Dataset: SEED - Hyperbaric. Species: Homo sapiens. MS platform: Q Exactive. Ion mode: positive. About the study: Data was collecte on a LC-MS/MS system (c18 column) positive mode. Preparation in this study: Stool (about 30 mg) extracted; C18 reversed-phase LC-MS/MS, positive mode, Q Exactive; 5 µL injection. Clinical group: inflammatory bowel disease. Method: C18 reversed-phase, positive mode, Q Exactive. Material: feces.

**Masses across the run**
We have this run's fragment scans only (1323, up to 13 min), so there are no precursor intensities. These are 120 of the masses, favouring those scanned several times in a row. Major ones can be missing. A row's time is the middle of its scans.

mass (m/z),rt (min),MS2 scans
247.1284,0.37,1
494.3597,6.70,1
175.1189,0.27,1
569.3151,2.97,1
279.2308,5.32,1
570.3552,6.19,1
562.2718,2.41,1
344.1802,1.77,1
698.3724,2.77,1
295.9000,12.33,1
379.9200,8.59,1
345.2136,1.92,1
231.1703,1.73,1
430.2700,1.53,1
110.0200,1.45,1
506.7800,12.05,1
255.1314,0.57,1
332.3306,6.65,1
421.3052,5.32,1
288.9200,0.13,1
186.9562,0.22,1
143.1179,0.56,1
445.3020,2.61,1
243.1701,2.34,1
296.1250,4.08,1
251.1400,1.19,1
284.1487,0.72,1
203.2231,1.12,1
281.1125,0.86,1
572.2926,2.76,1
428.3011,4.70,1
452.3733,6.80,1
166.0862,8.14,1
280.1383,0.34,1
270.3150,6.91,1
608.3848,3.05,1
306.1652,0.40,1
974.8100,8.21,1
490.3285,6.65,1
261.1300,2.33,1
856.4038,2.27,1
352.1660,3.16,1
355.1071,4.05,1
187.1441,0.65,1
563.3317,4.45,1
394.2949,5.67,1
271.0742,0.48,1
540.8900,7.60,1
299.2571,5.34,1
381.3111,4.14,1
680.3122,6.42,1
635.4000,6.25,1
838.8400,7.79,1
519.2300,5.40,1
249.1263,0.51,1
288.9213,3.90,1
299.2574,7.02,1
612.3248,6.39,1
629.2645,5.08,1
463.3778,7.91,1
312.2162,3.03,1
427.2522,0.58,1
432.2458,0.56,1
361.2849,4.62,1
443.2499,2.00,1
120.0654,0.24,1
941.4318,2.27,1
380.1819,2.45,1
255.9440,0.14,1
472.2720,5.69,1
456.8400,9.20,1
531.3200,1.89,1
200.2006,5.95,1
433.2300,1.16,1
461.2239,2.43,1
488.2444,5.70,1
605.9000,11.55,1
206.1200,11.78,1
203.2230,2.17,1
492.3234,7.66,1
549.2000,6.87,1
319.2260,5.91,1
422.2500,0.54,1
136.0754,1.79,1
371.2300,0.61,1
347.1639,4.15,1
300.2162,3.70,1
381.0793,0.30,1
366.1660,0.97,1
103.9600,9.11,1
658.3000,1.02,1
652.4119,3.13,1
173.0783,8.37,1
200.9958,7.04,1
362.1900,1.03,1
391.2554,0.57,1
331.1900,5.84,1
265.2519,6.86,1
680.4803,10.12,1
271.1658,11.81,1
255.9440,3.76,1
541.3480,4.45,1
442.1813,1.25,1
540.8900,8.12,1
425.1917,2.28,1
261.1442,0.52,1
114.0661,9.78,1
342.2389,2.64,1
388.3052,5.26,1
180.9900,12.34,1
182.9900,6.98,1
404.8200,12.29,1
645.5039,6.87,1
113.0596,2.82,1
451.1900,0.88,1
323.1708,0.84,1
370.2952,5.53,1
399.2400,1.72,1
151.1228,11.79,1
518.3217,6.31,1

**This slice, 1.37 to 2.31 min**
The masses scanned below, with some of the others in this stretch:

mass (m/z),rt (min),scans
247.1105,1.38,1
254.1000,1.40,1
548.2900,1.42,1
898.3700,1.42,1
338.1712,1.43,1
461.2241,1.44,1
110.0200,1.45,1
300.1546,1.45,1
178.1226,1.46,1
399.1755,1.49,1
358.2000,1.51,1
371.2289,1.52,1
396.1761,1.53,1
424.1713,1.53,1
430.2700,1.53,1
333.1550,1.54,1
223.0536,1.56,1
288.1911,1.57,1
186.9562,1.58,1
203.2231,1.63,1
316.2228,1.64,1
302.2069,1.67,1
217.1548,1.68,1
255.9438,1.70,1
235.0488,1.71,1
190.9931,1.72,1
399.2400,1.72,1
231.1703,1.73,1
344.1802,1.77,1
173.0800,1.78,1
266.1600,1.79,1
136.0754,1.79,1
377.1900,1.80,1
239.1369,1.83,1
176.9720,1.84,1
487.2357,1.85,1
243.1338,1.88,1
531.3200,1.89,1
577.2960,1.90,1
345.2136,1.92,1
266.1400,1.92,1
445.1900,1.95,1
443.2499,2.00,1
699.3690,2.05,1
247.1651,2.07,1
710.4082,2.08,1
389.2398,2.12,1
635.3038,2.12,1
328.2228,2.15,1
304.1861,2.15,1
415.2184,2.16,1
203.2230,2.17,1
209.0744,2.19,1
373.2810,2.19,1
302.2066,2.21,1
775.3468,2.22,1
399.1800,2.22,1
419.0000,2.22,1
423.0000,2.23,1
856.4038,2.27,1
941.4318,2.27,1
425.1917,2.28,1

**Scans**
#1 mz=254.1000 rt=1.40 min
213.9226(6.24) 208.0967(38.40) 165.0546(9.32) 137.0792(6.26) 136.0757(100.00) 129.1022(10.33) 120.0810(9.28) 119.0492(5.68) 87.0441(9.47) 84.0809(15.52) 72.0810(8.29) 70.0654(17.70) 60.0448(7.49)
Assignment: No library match. No formula scored well. Fragments with one fitting formula: 87.0441 C4H7O2+, 84.0809 C5H10N+, 72.0810 C4H10N+, 70.0654 C4H8N+, 60.0448 C2H6NO+.

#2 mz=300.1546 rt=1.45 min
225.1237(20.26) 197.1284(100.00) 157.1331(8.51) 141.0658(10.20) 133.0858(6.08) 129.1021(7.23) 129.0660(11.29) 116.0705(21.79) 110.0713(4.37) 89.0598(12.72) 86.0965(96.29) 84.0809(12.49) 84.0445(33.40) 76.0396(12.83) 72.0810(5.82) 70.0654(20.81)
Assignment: C13H22N3O5+; most likely C13H21N3O5 as [M+H]+. No structure assigned. Estimated probability 0.79.
Assigned peaks:
- 70.0654: C4H8N+
- 72.0810: C4H10N+
- 76.0396: C2H6NO2+
- 84.0445: C4H6NO+
- 84.0809: C5H10N+
- 86.0965: C5H12N+
- 89.0598: C4H9O2+
- 110.0713: C5H8N3+
- 116.0705: C5H10NO2+
- 129.0660: C5H9N2O2+
- 129.1021: C6H13N2O+
- 133.0858: C6H13O3+
- 141.0658: C6H9N2O2+
- 157.1331: C8H17N2O+
- 197.1284: C10H17N2O2+
- 225.1237: C11H17N2O3+ loss of C2H5NO2

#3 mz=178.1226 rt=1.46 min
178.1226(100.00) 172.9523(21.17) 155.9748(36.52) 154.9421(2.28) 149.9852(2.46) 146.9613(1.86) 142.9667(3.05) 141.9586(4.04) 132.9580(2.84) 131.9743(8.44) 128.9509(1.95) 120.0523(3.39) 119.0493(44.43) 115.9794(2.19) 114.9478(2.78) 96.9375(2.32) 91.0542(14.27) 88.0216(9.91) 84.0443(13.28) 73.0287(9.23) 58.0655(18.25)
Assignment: Ion formula C11H16NO+; adduct and structure open. Estimated probability 0.99.
Assigned peaks:
- 58.0655: C3H8N+
- 84.0443: C4H6NO+ loss of C7H10
- 91.0542: C7H7+ loss of C4H9NO
- 119.0493: C8H7O+ loss of C3H9N
- 178.1226: C11H16NO+ (precursor)

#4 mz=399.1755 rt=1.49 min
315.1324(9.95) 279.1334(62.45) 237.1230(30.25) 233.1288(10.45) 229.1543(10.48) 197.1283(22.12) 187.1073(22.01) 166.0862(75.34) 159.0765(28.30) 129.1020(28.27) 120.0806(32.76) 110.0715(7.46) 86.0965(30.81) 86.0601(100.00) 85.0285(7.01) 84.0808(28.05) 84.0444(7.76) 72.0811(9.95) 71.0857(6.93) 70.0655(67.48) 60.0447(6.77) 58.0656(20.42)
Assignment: C18H27N2O8+; most likely C18H26N2O8 as [M+H]+. No structure assigned. Estimated probability 0.85.
Candidates for C18H26N2O8 [M+H]+, with the chance of each:
- CC(NC1OC(CO)C(O)C(O)C1O)C(=O)NC(Cc1ccccc1)C(=O)O (in silico): 0.12
- not listed: 0.88
Assigned peaks:
- 58.0656: C3H8N+
- 60.0447: C2H6NO+
- 70.0655: C4H8N+
- 71.0857: C5H11+
- 72.0811: C4H10N+
- 84.0444: C4H6NO+
- 84.0808: C5H10N+
- 85.0285: C4H5O2+
- 86.0601: C4H8NO+
- 86.0965: C5H12N+
- 120.0806: C8H10N+
- 129.1020: C6H13N2O+
- 159.0765: C6H11N2O3+
- 166.0862: C9H12NO2+
- 187.1073: C8H15N2O3+
- 197.1283: C10H17N2O2+
- 229.1543: C11H21N2O3+
- 233.1288: C13H17N2O2+
- 237.1230: C12H17N2O3+
- 279.1334: C14H19N2O4+

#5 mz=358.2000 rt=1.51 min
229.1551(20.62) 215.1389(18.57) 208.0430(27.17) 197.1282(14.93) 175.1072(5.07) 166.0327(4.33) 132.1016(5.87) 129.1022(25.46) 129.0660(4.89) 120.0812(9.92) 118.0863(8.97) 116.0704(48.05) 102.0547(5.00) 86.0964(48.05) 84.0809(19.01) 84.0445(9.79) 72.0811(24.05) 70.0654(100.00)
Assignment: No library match. No formula scored well. Fragments with one fitting formula: 129.1022 C6H13N2O+, 120.0812 C8H10N+, 118.0863 C5H12NO2+, 116.0704 C5H10NO2+, 102.0547 C4H8NO2+, 86.0964 C5H12N+, 84.0809 C5H10N+, 84.0445 C4H6NO+, 72.0811 C4H10N+, 70.0654 C4H8N+.

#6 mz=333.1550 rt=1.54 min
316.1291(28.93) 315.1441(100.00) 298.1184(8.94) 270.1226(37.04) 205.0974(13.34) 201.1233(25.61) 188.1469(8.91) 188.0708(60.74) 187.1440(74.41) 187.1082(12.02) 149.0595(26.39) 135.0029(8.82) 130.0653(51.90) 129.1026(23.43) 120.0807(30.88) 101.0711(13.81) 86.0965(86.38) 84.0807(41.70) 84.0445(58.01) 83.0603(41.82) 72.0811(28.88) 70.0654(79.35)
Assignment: [M+H]+ of C16H20N4O4; a weak lead is Glutaminyl-tryptophan, NC(=O)CCC(N)C(=O)NC(Cc1c[nH]c2ccccc12)C(=O)O or something close to it. Estimated probability 0.58. Class: Carboxylic acids and derivatives.
Assigned peaks:
- 70.0654: C4H8N+
- 72.0811: C4H10N+
- 83.0603: C4H7N2+
- 84.0445: C4H6NO+
- 84.0807: C5H10N+
- 86.0965: C5H12N+
- 101.0711: C4H9N2O+
- 120.0807: C8H10N+
- 129.1026: C6H13N2O+
- 130.0653: C9H8N+
- 149.0595: C9H9O2+
- 187.1082: C8H15N2O3+
- 188.0708: C11H10NO2+
- 201.1233: C9H17N2O3+
- 205.0974: C11H13N2O2+
- 298.1184: C16H16N3O3+ loss of H2O + NH3
- 315.1441: C16H19N4O3+ loss of H2O
- 316.1291: C16H18N3O4+ loss of NH3

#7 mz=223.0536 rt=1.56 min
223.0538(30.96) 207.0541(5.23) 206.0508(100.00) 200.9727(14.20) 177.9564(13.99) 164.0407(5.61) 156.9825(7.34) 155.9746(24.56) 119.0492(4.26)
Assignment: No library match. Formula candidates: C10H11N2O2S+ 0.50.

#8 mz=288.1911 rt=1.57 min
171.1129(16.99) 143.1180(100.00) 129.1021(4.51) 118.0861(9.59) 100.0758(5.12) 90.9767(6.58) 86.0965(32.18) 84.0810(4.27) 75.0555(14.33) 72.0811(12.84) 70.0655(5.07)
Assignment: C13H26N3O4+; most likely C13H25N3O4 as [M+H]+. No structure assigned. Estimated probability 0.98.
Candidates for C13H25N3O4 [M+H]+, with the chance of each:
- Gly-Ile-Val, CCC(C)C(NC(=O)CN)C(=O)NC(C(=O)O)C(C)C: 0.23
- Gly-Leu-Val, CC(C)CC(NC(=O)CN)C(=O)NC(C(=O)O)C(C)C: 0.07
- not listed: 0.70
Assigned peaks:
- 70.0655: C4H8N+
- 72.0811: C4H10N+
- 75.0555: C2H7N2O+
- 84.0810: C5H10N+
- 86.0965: C5H12N+
- 100.0758: C5H10NO+
- 118.0861: C5H12NO2+
- 129.1021: C6H13N2O+
- 143.1180: C7H15N2O+
- 171.1129: C8H15N2O2+

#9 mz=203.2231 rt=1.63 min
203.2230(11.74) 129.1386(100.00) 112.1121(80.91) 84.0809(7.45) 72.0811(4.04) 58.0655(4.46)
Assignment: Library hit: Spermine; C10H26N4; [M+H]+; NCCCNCCCCNCCCN. Belongs to Organic nitrogen compounds > Organonitrogen compounds.
Assigned peaks:
- 58.0655: C3H8N+
- 72.0811: C4H10N+
- 84.0809: C5H10N+
- 129.1386: C7H17N2+ loss of C3H10N2
- 203.2230: C10H27N4+ (precursor)

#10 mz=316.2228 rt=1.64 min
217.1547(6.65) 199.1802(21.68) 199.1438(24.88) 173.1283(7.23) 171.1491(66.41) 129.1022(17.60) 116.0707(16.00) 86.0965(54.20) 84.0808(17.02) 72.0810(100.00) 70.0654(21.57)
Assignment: C15H30N3O4+; most likely C15H29N3O4 as [M+H]+. No structure assigned. Estimated probability 0.99.
Candidates for C15H29N3O4 [M+H]+, with the chance of each:
- CC(C)C(N)C(=O)NC(C(=O)NC(C(=O)O)C(C)C)C(C)C: 0.25
- not listed: 0.75
Assigned peaks:
- 70.0654: C4H8N+
- 72.0810: C4H10N+
- 84.0808: C5H10N+
- 86.0965: C5H12N+
- 116.0707: C5H10NO2+
- 129.1022: C6H13N2O+
- 171.1491: C9H19N2O+
- 173.1283: C8H17N2O2+
- 199.1438: C10H19N2O2+
- 199.1802: C11H23N2O+
- 217.1547: C10H21N2O3+ loss of C5H9NO

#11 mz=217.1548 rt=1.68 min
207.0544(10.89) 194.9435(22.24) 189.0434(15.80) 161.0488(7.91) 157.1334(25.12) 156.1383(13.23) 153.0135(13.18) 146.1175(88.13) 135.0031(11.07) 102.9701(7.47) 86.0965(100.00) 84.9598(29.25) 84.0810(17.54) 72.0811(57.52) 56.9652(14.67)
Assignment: C10H21N2O3+; most likely C10H20N2O3 as [M+H]+. No structure assigned. Estimated probability 0.91. Class: Carboxylic acids and derivatives.
Assigned peaks:
- 72.0811: C4H10N+
- 84.0810: C5H10N+
- 86.0965: C5H12N+
- 146.1175: C7H16NO2+ loss of C3H5NO
- 156.1383: C9H18NO+ loss of CH3NO2
- 157.1334: C8H17N2O+ loss of C2H4O2

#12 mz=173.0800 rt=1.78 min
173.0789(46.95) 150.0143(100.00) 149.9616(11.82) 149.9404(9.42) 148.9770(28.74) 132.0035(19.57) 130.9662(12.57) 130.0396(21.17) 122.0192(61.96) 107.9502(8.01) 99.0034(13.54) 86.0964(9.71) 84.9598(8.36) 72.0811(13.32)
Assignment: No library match. No formula scored well. Fragments with one fitting formula: 130.0396 C7H4N3+.

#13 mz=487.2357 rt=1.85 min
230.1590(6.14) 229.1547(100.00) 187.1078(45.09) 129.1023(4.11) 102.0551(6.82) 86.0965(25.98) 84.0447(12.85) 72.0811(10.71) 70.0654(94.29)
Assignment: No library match. No formula scored well. Fragments with one fitting formula: 102.0551 C4H8NO2+, 86.0965 C5H12N+, 84.0447 C4H6NO+, 72.0811 C4H10N+, 70.0654 C4H8N+.

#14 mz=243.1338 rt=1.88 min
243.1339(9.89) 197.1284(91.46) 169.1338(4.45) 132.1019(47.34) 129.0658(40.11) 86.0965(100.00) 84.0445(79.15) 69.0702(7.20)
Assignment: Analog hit: Pyroglutamylvaline | CC(C)C(NC(=O)C1CCC(=O)N1)C(=O)O | [M+H]+ | delta +14.0157 | +CH2. (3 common, 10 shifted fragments) So [M+H]+ of C11H18N2O4. Reads as one more CH2 (methylated form or homolog). Treat the relationship as a lead only.
Assigned peaks:
- 69.0702: C5H9+
- 84.0445: C4H6NO+
- 86.0965: C5H12N+
- 129.0658: C5H9N2O2+
- 132.1019: C6H14NO2+
- 169.1338: C9H17N2O+ loss of C2H2O3
- 197.1284: C10H17N2O2+ loss of CH2O2
- 243.1339: C11H19N2O4+ (precursor)

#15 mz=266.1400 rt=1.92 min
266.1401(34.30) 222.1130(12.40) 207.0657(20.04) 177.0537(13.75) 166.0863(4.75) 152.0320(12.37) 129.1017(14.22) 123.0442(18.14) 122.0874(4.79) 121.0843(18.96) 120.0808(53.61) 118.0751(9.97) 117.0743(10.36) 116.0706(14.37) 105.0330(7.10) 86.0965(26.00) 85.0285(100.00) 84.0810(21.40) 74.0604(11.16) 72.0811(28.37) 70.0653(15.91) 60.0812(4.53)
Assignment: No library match. No formula scored well. Mass differences fit C3H9N to 207.0657. Fragments with one fitting formula: 123.0442 C7H7O2+, 120.0808 C8H10N+, 116.0706 C5H10NO2+, 86.0965 C5H12N+, 85.0285 C4H5O2+, 84.0810 C5H10N+, 74.0604 C3H8NO+, 72.0811 C4H10N+, 70.0653 C4H8N+.

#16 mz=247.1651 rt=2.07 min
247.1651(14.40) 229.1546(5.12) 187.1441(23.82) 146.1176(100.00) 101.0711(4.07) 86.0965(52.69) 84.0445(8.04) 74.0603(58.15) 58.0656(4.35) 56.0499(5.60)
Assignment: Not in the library, but it fragments like Thr-Ile (CCC(C)C(NC(=O)C(N)C(C)O)C(=O)O) offset by +14.0157 = +CH2. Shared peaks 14, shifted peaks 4. So [M+H]+ of C11H22N2O4. Suggests one more CH2 (methylated form or homolog). The formula is firmer than the structure.
Assigned peaks:
- 56.0499: C3H6N+
- 58.0656: C3H8N+
- 74.0603: C3H8NO+
- 84.0445: C4H6NO+
- 86.0965: C5H12N+
- 101.0711: C4H9N2O+
- 146.1176: C7H16NO2+
- 187.1441: C9H19N2O2+ loss of C2H4O2
- 229.1546: C11H21N2O3+ loss of H2O
- 247.1651: C11H23N2O4+ (precursor)

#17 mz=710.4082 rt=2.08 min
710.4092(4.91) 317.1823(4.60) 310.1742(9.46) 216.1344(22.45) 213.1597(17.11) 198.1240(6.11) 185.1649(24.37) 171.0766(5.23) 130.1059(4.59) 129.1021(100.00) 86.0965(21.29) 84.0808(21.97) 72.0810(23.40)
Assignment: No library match. No formula scored well. Fragments with one fitting formula: 171.0766 C7H11N2O3+, 129.1021 C6H13N2O+, 86.0965 C5H12N+, 84.0808 C5H10N+, 72.0810 C4H10N+.

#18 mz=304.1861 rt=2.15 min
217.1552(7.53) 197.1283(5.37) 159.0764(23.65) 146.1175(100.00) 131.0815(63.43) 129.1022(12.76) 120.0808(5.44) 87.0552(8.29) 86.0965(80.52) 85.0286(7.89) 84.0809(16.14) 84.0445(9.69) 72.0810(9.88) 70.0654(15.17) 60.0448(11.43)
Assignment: C13H26N3O5+; most likely C13H25N3O5 as [M+H]+. No structure assigned. Estimated probability 0.98. Class: Polypeptides.
Assigned peaks:
- 60.0448: C2H6NO+
- 70.0654: C4H8N+
- 72.0810: C4H10N+
- 84.0445: C4H6NO+
- 84.0809: C5H10N+
- 85.0286: C4H5O2+
- 86.0965: C5H12N+
- 87.0552: C3H7N2O+
- 120.0808: C8H10N+
- 129.1022: C6H13N2O+
- 131.0815: C5H11N2O2+
- 146.1175: C7H16NO2+
- 159.0764: C6H11N2O3+
- 197.1283: C10H17N2O2+
- 217.1552: C10H21N2O3+ loss of C3H5NO2

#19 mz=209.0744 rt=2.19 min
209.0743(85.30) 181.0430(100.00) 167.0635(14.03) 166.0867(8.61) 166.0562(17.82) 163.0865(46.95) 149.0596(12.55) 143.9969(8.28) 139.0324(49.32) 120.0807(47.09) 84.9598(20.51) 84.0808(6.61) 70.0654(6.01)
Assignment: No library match. Formula candidates: C10H13N2OS+ 0.80. If right, neutral C10H12N2OS, [M+H]+. If C10H13N2OS+: fragment formulas: 181.0430 C8H9N2OS+, 167.0635 C8H11N2S+, 163.0865 C9H11N2O+, 139.0324 C6H7N2S+, 120.0807 C8H10N+, 84.0808 C5H10N+, 70.0654 C4H8N+. Mass differences fit C2H4 to 181.0430, C2H2O to 167.0635.

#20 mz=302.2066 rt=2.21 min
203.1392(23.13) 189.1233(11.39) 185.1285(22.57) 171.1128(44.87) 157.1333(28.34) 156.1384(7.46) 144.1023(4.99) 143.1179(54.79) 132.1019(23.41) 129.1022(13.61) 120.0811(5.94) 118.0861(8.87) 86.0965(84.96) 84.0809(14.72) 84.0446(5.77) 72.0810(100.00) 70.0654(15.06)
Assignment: C14H28N3O4+; most likely C14H27N3O4 as [M+H]+. No structure assigned. Estimated probability 0.99.
Candidates for C14H27N3O4 [M+H]+, with the chance of each:
- Ala-Ile-Val, CCC(C)C(NC(=O)C(C)N)C(=O)NC(C(=O)O)C(C)C: 0.08
- Ala-Val-Ile, CCC(C)C(NC(=O)C(NC(=O)C(C)N)C(C)C)C(=O)O: 0.07
- not listed: 0.85
Assigned peaks:
- 70.0654: C4H8N+
- 72.0810: C4H10N+
- 84.0446: C4H6NO+
- 84.0809: C5H10N+
- 86.0965: C5H12N+
- 118.0861: C5H12NO2+
- 120.0811: C8H10N+
- 129.1022: C6H13N2O+
- 132.1019: C6H14NO2+
- 143.1179: C7H15N2O+
- 144.1023: C7H14NO2+
- 156.1384: C9H18NO+
- 157.1333: C8H17N2O+
- 171.1128: C8H15N2O2+
- 185.1285: C9H17N2O2+
- 189.1233: C8H17N2O3+
- 203.1392: C9H19N2O3+ loss of C5H9NO

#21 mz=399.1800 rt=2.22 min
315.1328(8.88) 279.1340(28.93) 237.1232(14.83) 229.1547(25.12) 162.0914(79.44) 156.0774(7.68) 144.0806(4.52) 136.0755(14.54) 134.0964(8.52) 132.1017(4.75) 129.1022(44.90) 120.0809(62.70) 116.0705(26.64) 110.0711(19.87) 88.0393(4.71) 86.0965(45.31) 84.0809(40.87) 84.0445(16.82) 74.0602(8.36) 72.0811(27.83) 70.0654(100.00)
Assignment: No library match. No formula scored well. Fragments with one fitting formula: 136.0755 C8H10NO+, 134.0964 C9H12N+, 129.1022 C6H13N2O+, 120.0809 C8H10N+, 116.0705 C5H10NO2+, 110.0711 C5H8N3+, 86.0965 C5H12N+, 84.0809 C5H10N+, 84.0445 C4H6NO+, 74.0602 C3H8NO+, 72.0811 C4H10N+, 70.0654 C4H8N+.

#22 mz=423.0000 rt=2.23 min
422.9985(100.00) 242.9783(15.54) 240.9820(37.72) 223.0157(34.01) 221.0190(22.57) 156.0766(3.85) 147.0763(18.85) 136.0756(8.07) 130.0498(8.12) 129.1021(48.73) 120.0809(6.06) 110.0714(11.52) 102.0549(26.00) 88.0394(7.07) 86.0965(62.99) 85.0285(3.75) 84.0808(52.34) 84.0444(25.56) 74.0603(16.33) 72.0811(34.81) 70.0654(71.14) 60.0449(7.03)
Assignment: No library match. No formula scored well. Fragments with one fitting formula: 156.0766 C6H10N3O2+, 147.0763 C5H11N2O3+, 136.0756 C8H10NO+, 130.0498 C5H8NO3+, 129.1021 C6H13N2O+, 120.0809 C8H10N+, 110.0714 C5H8N3+, 102.0549 C4H8NO2+, 88.0394 C3H6NO2+, 86.0965 C5H12N+, 85.0285 C4H5O2+, 84.0808 C5H10N+, 84.0444 C4H6NO+, 74.0603 C3H8NO+, 72.0811 C4H10N+, 70.0654 C4H8N+, 60.0449 C2H6NO+.

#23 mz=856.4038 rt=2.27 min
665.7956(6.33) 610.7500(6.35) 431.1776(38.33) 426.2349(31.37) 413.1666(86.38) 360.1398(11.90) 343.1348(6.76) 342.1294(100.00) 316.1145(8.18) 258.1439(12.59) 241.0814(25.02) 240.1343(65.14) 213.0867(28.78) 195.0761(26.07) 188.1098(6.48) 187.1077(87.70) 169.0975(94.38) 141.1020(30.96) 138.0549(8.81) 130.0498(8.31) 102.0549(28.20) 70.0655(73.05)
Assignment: Ion formula probably C36H58N9O15+. Estimated probability 0.66.
Candidates for C36H57N9O15 [M+H]+, with the chance of each:
- CC(=O)NC(CO)C(=O)NC(CCC(=O)O)C(=O)NC(C(=O)NC(C)C(=O)N1CCCC1C(=O)NC(C)C(=O)NC(C)C(=O)N1CCCC1C(=O)NC(C)C(=O)O)C(C)O (in silico): 0.12
- not listed: 0.88
Assigned peaks:
- 70.0655: C4H8N+
- 102.0549: C4H8NO2+
- 130.0498: C5H8NO3+
- 138.0549: C7H8NO2+
- 141.1020: C7H13N2O+
- 169.0975: C8H13N2O2+
- 187.1077: C8H15N2O3+
- 195.0761: C9H11N2O3+
- 213.0867: C9H13N2O4+
- 240.1343: C11H18N3O3+
- 241.0814: C10H13N2O5+
- 342.1294: C14H20N3O7+

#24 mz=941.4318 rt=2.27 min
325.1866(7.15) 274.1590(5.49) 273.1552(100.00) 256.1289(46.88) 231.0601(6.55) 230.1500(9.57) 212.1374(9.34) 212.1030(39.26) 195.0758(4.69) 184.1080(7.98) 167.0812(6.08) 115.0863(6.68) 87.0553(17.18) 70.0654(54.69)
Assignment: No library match. No formula scored well. Fragments with one fitting formula: 115.0863 C5H11N2O+, 87.0553 C3H7N2O+, 70.0654 C4H8N+.

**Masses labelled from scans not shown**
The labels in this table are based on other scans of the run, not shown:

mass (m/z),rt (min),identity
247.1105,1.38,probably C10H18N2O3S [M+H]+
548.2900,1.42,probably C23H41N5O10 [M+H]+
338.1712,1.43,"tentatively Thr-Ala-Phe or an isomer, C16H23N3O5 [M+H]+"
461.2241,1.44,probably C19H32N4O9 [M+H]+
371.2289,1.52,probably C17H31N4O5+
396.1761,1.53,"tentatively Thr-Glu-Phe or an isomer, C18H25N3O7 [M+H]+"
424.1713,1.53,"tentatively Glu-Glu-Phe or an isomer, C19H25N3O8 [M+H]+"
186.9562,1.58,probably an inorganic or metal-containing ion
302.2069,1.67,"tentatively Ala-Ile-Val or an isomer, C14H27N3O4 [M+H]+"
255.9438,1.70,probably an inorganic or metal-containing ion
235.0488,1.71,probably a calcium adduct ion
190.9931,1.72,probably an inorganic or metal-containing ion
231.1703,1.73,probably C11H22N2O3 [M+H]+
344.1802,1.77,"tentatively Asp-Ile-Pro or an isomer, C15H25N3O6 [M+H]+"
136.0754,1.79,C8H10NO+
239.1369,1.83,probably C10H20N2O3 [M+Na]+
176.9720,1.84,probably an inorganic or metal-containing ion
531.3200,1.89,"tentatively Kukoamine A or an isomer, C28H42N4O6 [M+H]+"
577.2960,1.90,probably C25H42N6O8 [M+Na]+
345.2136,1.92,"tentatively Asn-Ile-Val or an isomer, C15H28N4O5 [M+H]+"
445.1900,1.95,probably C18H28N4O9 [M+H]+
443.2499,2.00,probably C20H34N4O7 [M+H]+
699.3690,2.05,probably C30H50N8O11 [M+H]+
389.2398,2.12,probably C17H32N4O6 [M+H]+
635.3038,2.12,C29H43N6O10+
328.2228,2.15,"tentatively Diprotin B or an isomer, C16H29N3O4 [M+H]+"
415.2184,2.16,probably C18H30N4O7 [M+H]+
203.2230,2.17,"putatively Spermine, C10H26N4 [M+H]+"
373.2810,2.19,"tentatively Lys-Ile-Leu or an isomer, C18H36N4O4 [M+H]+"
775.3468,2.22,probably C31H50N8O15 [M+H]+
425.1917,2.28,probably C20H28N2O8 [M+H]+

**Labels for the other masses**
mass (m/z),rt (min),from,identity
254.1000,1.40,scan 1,unknown
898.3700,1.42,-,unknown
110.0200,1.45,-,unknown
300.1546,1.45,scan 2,probably C13H21N3O5 [M+H]+
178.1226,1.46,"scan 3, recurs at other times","C11H16NO+ (perhaps background, or a peak's tail)"
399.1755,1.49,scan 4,probably C18H26N2O8 [M+H]+
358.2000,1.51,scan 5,unknown
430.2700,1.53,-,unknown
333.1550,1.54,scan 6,"tentatively Glutaminyl-tryptophan or an isomer, C16H20N4O4 [M+H]+"
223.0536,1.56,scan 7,unknown
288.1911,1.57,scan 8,probably C13H25N3O4 [M+H]+
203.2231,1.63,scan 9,"putatively Spermine, C10H26N4 [M+H]+"
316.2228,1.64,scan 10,probably C15H29N3O4 [M+H]+
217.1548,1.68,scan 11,probably C10H20N2O3 [M+H]+
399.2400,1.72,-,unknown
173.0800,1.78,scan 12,unknown
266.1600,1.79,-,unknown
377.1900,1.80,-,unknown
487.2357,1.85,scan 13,unknown
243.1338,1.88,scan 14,probably C11H18N2O4 [M+H]+
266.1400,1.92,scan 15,unknown
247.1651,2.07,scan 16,probably C11H22N2O4 [M+H]+
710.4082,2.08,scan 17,unknown
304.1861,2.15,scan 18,probably C13H25N3O5 [M+H]+
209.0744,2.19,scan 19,unknown
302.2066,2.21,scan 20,probably C14H27N3O4 [M+H]+
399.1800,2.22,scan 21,unknown
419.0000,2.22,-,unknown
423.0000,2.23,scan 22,unknown
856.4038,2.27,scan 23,tentatively C36H58N9O15+
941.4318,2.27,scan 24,unknown